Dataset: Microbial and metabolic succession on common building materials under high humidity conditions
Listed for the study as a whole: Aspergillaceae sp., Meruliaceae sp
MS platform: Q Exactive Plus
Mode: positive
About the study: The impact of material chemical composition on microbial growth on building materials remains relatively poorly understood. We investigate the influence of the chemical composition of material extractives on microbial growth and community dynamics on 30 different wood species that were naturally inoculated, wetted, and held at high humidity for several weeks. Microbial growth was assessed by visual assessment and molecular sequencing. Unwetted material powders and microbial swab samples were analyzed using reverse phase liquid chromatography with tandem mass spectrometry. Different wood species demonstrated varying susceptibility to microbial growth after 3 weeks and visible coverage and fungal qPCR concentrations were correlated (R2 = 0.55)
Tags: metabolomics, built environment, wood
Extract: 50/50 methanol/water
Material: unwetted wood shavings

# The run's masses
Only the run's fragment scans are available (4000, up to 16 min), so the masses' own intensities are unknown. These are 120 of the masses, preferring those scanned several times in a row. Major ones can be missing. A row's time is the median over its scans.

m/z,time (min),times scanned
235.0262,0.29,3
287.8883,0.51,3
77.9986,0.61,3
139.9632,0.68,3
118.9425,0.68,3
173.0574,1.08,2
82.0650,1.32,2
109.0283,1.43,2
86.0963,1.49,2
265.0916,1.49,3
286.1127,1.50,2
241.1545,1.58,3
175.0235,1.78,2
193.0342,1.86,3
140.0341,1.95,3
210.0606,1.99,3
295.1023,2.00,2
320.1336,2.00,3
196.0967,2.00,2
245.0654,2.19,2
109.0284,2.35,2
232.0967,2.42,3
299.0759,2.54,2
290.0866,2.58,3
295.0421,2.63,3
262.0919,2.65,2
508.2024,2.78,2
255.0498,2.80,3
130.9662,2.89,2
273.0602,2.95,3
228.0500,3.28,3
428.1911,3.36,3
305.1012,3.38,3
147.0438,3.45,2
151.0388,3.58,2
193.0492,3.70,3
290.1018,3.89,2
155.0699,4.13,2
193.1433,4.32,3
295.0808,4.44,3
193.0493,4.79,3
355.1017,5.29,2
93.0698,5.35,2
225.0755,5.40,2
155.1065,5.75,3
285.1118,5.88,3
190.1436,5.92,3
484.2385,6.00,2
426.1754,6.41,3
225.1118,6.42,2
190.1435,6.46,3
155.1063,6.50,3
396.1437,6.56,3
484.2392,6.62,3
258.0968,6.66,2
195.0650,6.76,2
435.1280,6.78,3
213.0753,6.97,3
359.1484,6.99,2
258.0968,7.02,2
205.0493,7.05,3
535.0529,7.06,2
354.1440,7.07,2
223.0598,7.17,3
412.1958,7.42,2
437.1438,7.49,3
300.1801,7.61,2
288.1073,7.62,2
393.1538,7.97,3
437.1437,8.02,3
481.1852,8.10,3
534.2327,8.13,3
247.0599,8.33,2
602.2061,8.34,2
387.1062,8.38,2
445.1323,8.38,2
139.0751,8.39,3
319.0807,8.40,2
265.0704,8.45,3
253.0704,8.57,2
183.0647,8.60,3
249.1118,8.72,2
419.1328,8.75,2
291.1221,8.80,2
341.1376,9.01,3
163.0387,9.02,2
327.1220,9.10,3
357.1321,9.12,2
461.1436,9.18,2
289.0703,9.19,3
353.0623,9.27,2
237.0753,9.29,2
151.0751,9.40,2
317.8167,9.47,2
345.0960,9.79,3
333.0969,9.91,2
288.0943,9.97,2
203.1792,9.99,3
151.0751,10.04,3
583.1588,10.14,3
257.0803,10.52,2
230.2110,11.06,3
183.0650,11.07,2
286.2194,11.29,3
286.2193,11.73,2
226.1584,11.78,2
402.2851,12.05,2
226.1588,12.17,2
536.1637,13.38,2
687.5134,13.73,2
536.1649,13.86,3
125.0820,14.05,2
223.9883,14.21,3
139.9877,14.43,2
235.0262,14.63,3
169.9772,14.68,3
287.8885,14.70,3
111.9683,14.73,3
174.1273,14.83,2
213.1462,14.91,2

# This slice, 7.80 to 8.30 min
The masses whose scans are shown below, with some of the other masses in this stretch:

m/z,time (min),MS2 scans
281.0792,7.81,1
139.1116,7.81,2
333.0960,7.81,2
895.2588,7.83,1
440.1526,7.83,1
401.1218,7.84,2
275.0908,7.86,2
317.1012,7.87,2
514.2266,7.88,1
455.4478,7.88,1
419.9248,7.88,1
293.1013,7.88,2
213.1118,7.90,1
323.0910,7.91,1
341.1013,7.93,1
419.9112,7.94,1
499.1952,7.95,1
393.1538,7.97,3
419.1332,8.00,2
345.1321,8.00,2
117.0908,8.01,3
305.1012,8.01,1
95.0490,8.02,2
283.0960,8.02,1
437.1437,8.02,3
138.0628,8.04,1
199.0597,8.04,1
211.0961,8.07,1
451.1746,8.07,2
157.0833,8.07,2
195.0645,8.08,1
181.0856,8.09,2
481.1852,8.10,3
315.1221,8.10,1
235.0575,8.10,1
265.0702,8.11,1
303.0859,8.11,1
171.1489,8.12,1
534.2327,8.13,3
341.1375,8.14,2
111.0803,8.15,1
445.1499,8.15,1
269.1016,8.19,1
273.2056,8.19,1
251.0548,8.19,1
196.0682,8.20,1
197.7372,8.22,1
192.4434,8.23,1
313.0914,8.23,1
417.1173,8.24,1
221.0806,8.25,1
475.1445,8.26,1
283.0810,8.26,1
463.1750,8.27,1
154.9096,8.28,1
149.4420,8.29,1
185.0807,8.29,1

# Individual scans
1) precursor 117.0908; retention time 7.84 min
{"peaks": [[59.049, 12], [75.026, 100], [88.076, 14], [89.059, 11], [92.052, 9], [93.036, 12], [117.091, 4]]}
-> Ion formula C6H13O2+; adduct and structure open. This scan alone may not settle the call. Some main peaks are unassigned, so the spectrum may be mixed.

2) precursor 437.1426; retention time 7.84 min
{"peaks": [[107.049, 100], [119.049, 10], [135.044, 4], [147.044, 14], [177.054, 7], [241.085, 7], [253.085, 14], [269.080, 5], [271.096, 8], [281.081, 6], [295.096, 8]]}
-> Likely formula C21H24O10 ([M+H]+, ion C21H25O10+). Class: Linear 1,3-diarylpropanoids.
Peak assignments: 295.096 = C18H15O4+; 271.096 = C16H15O4+; 269.080 = C16H13O4+; 253.085 = C16H13O3+; 241.085 = C15H13O3+; 177.054 = C10H9O3+; 147.044 = C9H7O2+; 135.044 = C8H7O2+; 119.049 = C8H7O+; 107.049 = C7H7O+

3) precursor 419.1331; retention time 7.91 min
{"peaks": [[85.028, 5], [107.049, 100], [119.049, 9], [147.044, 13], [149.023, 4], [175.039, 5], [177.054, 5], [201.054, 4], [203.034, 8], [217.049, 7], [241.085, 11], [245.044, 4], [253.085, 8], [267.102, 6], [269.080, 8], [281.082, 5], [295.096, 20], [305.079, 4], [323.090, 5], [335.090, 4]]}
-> Tentatively O=C1c2ccc(O)c(C3OC(CO)C(O)C(O)C3O)c2OCC1c1ccc(O)cc1 or a related isomer (C21H22O9, [M+H]+).
Peak assignments: 335.090 = C20H15O5+; 323.090 = C19H15O5+; 305.079 = C19H13O4+; 295.096 = C18H15O4+; 281.082 = C17H13O4+; 269.080 = C16H13O4+; 267.102 = C17H15O3+; 253.085 = C16H13O3+; 245.044 = C13H9O5+; 241.085 = C15H13O3+; 217.049 = C12H9O4+; 203.034 = C11H7O4+; 201.054 = C12H9O3+; 177.054 = C10H9O3+; 175.039 = C10H7O3+; 149.023 = C8H5O3+; 147.044 = C9H7O2+; 119.049 = C8H7O+; 107.049 = C7H7O+; 85.028 = C4H5O2+
Ranked candidates: O=C1c2ccc(O)c(C3OC(CO)C(O)C(O)C3O)c2OCC1c1ccc(O)cc1 as [M+H]+: 9%; Coatlin A, O=C(c1ccc(O)c(C2OC(CO)C(O)C(O)C2O)c1O)C(O)Cc1ccc(O)cc1 as [M+H-H2O]+: 6%; something else: 85%

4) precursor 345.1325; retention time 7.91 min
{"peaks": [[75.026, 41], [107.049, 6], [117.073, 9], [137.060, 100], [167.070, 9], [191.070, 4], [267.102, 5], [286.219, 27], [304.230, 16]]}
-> Likely formula C19H20O6 ([M+H]+, ion C19H21O6+).
Peak assignments: 267.102 = C17H15O3+; 191.070 = C11H11O3+; 167.070 = C9H11O3+; 137.060 = C8H9O2+; 107.049 = C7H7O+

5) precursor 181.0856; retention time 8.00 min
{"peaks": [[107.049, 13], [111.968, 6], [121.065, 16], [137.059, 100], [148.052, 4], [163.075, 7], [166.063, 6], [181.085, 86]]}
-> Ion formula C10H13O3+; adduct and structure open.
Peak assignments: 181.085 = C10H13O3+ (precursor); 163.075 = C10H11O2+; 137.059 = C8H9O2+; 121.065 = C8H9O+; 107.049 = C7H7O+

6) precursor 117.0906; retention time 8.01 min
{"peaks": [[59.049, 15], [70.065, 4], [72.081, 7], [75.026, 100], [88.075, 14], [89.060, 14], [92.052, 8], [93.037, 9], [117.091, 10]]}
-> Ion formula C6H13O2+; adduct and structure open. This scan alone may not settle the call. Some main peaks are unassigned, so the spectrum may be mixed.

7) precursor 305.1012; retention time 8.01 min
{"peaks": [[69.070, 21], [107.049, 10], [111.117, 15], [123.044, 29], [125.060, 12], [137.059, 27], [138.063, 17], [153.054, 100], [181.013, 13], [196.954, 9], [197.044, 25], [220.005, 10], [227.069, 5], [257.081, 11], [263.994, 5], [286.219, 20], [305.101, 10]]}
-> Ion formula C16H17O6+; adduct and structure open.
Peak assignments: 305.101 = C16H17O6+ (precursor); 257.081 = C15H13O4+; 227.069 = C14H11O3+; 197.044 = C9H9O5+; 181.013 = C8H5O5+; 153.054 = C8H9O3+; 137.059 = C8H9O2+; 125.060 = C7H9O2+; 123.044 = C7H7O2+; 107.049 = C7H7O+; 69.070 = C5H9+

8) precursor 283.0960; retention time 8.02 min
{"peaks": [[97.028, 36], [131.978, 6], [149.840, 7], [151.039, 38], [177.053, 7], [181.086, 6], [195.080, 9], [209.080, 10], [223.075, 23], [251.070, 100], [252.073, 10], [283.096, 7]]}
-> Ion formula C17H15O4+; adduct and structure open.
Peak assignments: 283.096 = C17H15O4+ (precursor); 251.070 = C16H11O3+; 223.075 = C15H11O2+; 195.080 = C14H11O+; 151.039 = C8H7O3+; 97.028 = C5H5O2+

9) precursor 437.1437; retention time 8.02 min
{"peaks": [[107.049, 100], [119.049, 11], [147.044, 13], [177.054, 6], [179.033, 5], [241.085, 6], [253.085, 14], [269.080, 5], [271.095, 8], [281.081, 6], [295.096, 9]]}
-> Likely formula C21H24O10 ([M+H]+, ion C21H25O10+). Class: Linear 1,3-diarylpropanoids.
Peak assignments: 295.096 = C18H15O4+; 271.095 = C16H15O4+; 269.080 = C16H13O4+; 253.085 = C16H13O3+; 241.085 = C15H13O3+; 179.033 = C9H7O4+; 177.054 = C10H9O3+; 147.044 = C9H7O2+; 119.049 = C8H7O+; 107.049 = C7H7O+

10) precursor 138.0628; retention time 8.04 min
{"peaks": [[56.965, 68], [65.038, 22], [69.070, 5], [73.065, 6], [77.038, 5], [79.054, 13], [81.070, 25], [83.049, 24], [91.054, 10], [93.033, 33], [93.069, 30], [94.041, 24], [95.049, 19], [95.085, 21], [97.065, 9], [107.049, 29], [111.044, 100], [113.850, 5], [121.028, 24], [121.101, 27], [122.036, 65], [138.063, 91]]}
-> Tentative composition C8H9O2+. What was isolated is the M+1 isotope of that ion.

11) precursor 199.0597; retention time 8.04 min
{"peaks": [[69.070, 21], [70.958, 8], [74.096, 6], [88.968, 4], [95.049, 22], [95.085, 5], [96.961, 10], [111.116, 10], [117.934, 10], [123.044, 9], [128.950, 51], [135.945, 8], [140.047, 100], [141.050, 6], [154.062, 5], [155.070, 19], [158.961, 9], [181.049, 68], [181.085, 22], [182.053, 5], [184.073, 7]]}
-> Likely formula C9H10O5 ([M+H]+, ion C9H11O5+).
Peak assignments: 181.049 = C9H9O4+; 155.070 = C8H11O3+; 140.047 = C7H8O3+•; 123.044 = C7H7O2+; 95.049 = C6H7O+; 69.070 = C5H9+
Ranked candidates for C9H10O5 [M+H]+: Syringic acid, COc1cc(C(=O)O)cc(OC)c1O: 16%; 3-Hydroxy-4,5-dimethoxybenzoic acid, COc1cc(C(=O)O)cc(O)c1OC: 14%; something else: 70%

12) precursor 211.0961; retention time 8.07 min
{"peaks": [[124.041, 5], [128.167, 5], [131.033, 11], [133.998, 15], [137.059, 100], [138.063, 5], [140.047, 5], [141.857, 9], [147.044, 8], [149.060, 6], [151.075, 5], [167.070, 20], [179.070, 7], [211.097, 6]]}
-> Likely formula C11H14O4 ([M+H]+, ion C11H15O4+).
Peak assignments: 211.097 = C11H15O4+ (precursor); 179.070 = C10H11O3+; 167.070 = C9H11O3+; 151.075 = C9H11O2+; 149.060 = C9H9O2+; 147.044 = C9H7O2+; 137.059 = C8H9O2+; 131.033 = C5H7O4+
Ranked candidates for C11H14O4 [M+H]+: COC(=O)CCc1ccc(O)c(OC)c1: 14%; 3-hydroxy-4-(4-hydroxy-3-methoxyphenyl)butan-2-one, COc1cc(CC(O)C(C)=O)ccc1O: 6%; 1-hydroxy-4-(4-hydroxy-3-methoxyphenyl)butan-2-one, COc1cc(CCC(=O)CO)ccc1O: 4%; something else: 76%

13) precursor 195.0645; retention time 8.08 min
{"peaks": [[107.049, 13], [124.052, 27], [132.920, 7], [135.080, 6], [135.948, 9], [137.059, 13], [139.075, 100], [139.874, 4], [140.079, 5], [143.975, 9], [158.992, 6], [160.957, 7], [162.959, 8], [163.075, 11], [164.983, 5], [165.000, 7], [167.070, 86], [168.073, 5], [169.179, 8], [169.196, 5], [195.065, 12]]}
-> Likely formula C10H10O4 ([M+H]+, ion C10H11O4+).
Peak assignments: 195.065 = C10H11O4+ (precursor); 167.070 = C9H11O3+; 139.075 = C8H11O2+; 137.059 = C8H9O2+; 124.052 = C7H8O2+•; 107.049 = C7H7O+

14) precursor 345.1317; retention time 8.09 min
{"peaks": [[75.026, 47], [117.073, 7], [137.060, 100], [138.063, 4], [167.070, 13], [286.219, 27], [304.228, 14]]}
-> Likely formula C19H20O6 ([M+H]+, ion C19H21O6+).
Peak assignments: 167.070 = C9H11O3+; 137.060 = C8H9O2+

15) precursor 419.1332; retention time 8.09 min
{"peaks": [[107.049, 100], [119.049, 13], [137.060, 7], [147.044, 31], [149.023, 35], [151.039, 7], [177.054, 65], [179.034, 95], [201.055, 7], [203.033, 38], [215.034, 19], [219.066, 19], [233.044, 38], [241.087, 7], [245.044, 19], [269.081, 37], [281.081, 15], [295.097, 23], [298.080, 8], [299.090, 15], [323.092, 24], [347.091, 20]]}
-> Likely formula C21H22O9 ([M+H]+, ion C21H23O9+).
Peak assignments: 347.091 = C21H15O5+; 323.092 = C19H15O5+; 299.090 = C17H15O5+; 295.097 = C18H15O4+; 281.081 = C17H13O4+; 269.081 = C16H13O4+; 245.044 = C13H9O5+; 241.087 = C15H13O3+; 233.044 = C12H9O5+; 219.066 = C12H11O4+; 215.034 = C12H7O4+; 203.033 = C11H7O4+; 201.055 = C12H9O3+; 179.034 = C9H7O4+; 177.054 = C10H9O3+; 151.039 = C8H7O3+; 149.023 = C8H5O3+; 147.044 = C9H7O2+; 137.060 = C8H9O2+; 119.049 = C8H7O+; 107.049 = C7H7O+

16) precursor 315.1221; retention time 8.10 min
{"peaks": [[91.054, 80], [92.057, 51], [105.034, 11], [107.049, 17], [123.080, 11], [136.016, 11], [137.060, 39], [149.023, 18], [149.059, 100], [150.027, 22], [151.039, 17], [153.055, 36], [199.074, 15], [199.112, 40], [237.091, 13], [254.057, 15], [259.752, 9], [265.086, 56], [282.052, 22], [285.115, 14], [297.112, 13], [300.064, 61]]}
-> Likely formula C18H18O5 ([M+H]+, ion C18H19O5+).
Peak assignments: 297.112 = C18H17O4+; 265.086 = C17H13O3+; 254.057 = C15H10O4+•; 237.091 = C16H13O2+; 199.112 = C14H15O+; 199.074 = C13H11O2+; 153.055 = C8H9O3+; 151.039 = C8H7O3+; 149.059 = C9H9O2+; 149.023 = C8H5O3+; 137.060 = C8H9O2+; 136.016 = C7H4O3+•; 123.080 = C8H11O+; 107.049 = C7H7O+; 105.034 = C7H5O+; 91.054 = C7H7+

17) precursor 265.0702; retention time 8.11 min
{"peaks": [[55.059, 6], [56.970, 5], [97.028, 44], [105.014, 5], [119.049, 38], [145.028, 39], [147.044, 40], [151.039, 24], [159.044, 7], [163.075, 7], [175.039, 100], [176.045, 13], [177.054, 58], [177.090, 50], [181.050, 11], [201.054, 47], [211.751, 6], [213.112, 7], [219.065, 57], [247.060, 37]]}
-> Likely formula C13H12O6 ([M+H]+, ion C13H13O6+).
Peak assignments: 247.060 = C13H11O5+; 219.065 = C12H11O4+; 201.054 = C12H9O3+; 181.050 = C9H9O4+; 177.090 = C11H13O2+; 177.054 = C10H9O3+; 175.039 = C10H7O3+; 163.075 = C10H11O2+; 159.044 = C10H7O2+; 151.039 = C8H7O3+; 147.044 = C9H7O2+; 145.028 = C9H5O2+; 119.049 = C8H7O+; 97.028 = C5H5O2+
Ranked candidates for C13H12O6 [M+H]+: COc1cc(C=CC(=O)C=C(O)C(=O)O)ccc1O: 10%; CC(O)(C1=CC(=O)OC1O)c1ccc2c(c1)OCO2: 5%; CC(O)(C(=O)O)C(=O)C=Cc1ccc2c(c1)OCO2 (in silico): 5%; something else: 80%

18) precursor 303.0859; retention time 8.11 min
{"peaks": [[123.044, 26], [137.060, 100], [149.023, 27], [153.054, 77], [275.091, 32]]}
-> Likely formula C16H14O6 ([M+H]+, ion C16H15O6+).
Peak assignments: 275.091 = C15H15O5+; 153.054 = C8H9O3+; 149.023 = C8H5O3+; 137.060 = C8H9O2+; 123.044 = C7H7O2+
Ranked candidates for C16H14O6 [M+H]+: 4'-Methoxy-2',3,7-trihydroxyisoflavanone, COc1ccc(C2(O)COc3cc(O)ccc3C2=O)c(O)c1: 10%; ferreirin, COc1ccc(C2COc3cc(O)cc(O)c3C2=O)c(O)c1: 4%; COc1ccc(C2(O)Cc3ccc(O)cc3OC2=O)c(O)c1: 4%; something else: 82%

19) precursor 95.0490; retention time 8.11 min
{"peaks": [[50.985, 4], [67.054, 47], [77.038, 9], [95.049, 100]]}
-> Likely formula C6H6O ([M+H]+, ion C6H7O+).
Peak assignments: 95.049 = C6H7O+ (precursor); 77.038 = C6H5+; 67.054 = C5H7+
Ranked candidates for C6H6O [M+H]+: Oxepine, C1=CC=COC=C1: 5%; 5-methylidenecyclopent-2-en-1-one, C=C1CC=CC1=O: 4%; cyclopenta-1,4-diene-1-carbaldehyde, O=CC1=CCC=C1: 3%; something else: 88%

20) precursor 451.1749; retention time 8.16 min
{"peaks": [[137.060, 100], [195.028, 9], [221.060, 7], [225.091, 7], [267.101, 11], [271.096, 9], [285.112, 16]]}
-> Likely formula C26H26O7 ([M+H]+, ion C26H27O7+).
Peak assignments: 285.112 = C17H17O4+; 271.096 = C16H15O4+; 267.101 = C17H15O3+; 225.091 = C15H13O2+; 221.060 = C15H9O2+; 195.028 = C9H7O5+; 137.060 = C8H9O2+
Ranked candidates for C26H26O7 [M+H]+: COc1cc(C2Oc3cc(OCCO)c4c(c3CC2O)CCc2cc(O)ccc2-4)ccc1O: 39%; something else: 61%

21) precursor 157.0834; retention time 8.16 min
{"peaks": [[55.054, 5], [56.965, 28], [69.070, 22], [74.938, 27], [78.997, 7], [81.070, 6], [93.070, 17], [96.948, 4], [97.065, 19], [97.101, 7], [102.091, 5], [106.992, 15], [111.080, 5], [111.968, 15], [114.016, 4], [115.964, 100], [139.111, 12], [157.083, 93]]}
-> Ion formula C6H14NaO3+; adduct and structure open. Another ion of the same compound would help confirm this. Some main peaks are unassigned, so the spectrum may be mixed.

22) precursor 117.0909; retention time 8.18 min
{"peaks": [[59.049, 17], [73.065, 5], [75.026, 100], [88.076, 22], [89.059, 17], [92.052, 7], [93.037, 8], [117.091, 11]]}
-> Ion formula C6H13O2+; adduct and structure open. Another ion of the same compound would help confirm this. Some main peaks are unassigned, so the spectrum may be mixed.

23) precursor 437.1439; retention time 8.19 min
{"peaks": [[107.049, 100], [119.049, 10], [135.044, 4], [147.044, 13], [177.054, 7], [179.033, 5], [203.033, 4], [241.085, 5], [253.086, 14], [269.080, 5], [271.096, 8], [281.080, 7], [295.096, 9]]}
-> Likely formula C21H24O10 ([M+H]+, ion C21H25O10+). Class: Linear 1,3-diarylpropanoids.
Peak assignments: 295.096 = C18H15O4+; 271.096 = C16H15O4+; 269.080 = C16H13O4+; 253.086 = C16H13O3+; 241.085 = C15H13O3+; 203.033 = C11H7O4+; 179.033 = C9H7O4+; 177.054 = C10H9O3+; 147.044 = C9H7O2+; 135.044 = C8H7O2+; 119.049 = C8H7O+; 107.049 = C7H7O+

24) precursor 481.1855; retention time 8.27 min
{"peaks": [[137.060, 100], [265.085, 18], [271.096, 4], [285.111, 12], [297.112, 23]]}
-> Tentative composition C27H29O8+.
Peak assignments: 297.112 = C18H17O4+; 285.111 = C17H17O4+; 271.096 = C16H15O4+; 265.085 = C17H13O3+; 137.060 = C8H9O2+

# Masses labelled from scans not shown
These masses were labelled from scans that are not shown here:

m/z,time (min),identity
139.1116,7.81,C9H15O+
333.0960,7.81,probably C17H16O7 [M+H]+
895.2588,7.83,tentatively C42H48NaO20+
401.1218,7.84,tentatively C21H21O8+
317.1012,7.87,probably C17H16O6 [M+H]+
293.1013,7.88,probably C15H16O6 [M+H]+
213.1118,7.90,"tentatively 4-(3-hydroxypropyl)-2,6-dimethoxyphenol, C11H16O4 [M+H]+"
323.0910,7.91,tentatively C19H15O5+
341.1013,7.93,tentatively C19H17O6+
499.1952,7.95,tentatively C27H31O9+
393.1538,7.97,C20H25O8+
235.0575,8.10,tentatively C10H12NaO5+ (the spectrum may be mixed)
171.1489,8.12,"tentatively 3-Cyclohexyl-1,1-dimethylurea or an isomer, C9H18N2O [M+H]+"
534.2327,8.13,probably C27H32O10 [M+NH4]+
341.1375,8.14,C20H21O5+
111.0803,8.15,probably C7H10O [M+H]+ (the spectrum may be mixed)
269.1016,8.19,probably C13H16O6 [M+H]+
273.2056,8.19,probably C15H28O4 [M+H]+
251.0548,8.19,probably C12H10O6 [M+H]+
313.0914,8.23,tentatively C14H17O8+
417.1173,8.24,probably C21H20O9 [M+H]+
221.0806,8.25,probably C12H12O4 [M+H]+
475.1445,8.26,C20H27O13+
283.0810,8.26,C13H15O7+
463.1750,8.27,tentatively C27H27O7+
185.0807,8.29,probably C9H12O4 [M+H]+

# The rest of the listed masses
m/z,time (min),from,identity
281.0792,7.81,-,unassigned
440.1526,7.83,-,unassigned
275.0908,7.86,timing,probably [M+H-H2O]+ of the molecule that gives 293.1013 (C15H16O6)
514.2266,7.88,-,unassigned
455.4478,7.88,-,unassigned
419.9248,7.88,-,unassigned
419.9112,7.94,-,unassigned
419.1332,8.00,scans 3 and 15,"tentatively O=C1c2ccc(O)c(C3OC(CO)C(O)C(O)C3O)c2OCC1c1ccc(O)cc1 or an isomer, C21H22O9 [M+H]+"
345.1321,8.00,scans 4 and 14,probably C19H20O6 [M+H]+
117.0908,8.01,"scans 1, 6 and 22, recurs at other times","probably C6H13O2+ (the spectrum may be mixed) (perhaps background, or a peak's tail)"
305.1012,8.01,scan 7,C16H17O6+
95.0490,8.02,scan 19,probably C6H6O [M+H]+
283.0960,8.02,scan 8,C17H15O4+
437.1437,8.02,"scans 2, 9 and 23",probably C21H24O10 [M+H]+
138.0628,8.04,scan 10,perhaps an isotope peak of C8H9O2+
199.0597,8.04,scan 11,probably C9H10O5 [M+H]+
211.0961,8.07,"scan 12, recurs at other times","probably C11H14O4 [M+H]+ (perhaps background, or a peak's tail)"
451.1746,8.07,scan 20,probably C26H26O7 [M+H]+
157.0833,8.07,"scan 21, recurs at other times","probably C6H14NaO3+ (the spectrum may be mixed) (perhaps background, or a peak's tail)"
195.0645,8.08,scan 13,probably C10H10O4 [M+H]+
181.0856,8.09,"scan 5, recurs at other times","C10H13O3+ (perhaps background, or a peak's tail)"
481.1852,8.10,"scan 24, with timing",probably [M+H-2H2O]+ of the molecule that gives 534.2327 (C27H32O10)
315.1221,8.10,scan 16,probably C18H18O5 [M+H]+
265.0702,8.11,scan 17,probably C13H12O6 [M+H]+
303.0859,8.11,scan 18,probably C16H14O6 [M+H]+
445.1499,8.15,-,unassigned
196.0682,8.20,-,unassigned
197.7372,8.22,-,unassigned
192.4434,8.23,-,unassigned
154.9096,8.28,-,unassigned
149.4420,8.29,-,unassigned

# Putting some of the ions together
- At 7.88 min, 2 masses probably come from one molecule, C15H16O6: 293.1013 [M+H]+ and 275.0908 [M+H-H2O]+.
- At 8.13 min, 2 masses probably come from one molecule, C27H32O10: 534.2327 [M+NH4]+ and 481.1852 [M+H-2H2O]+.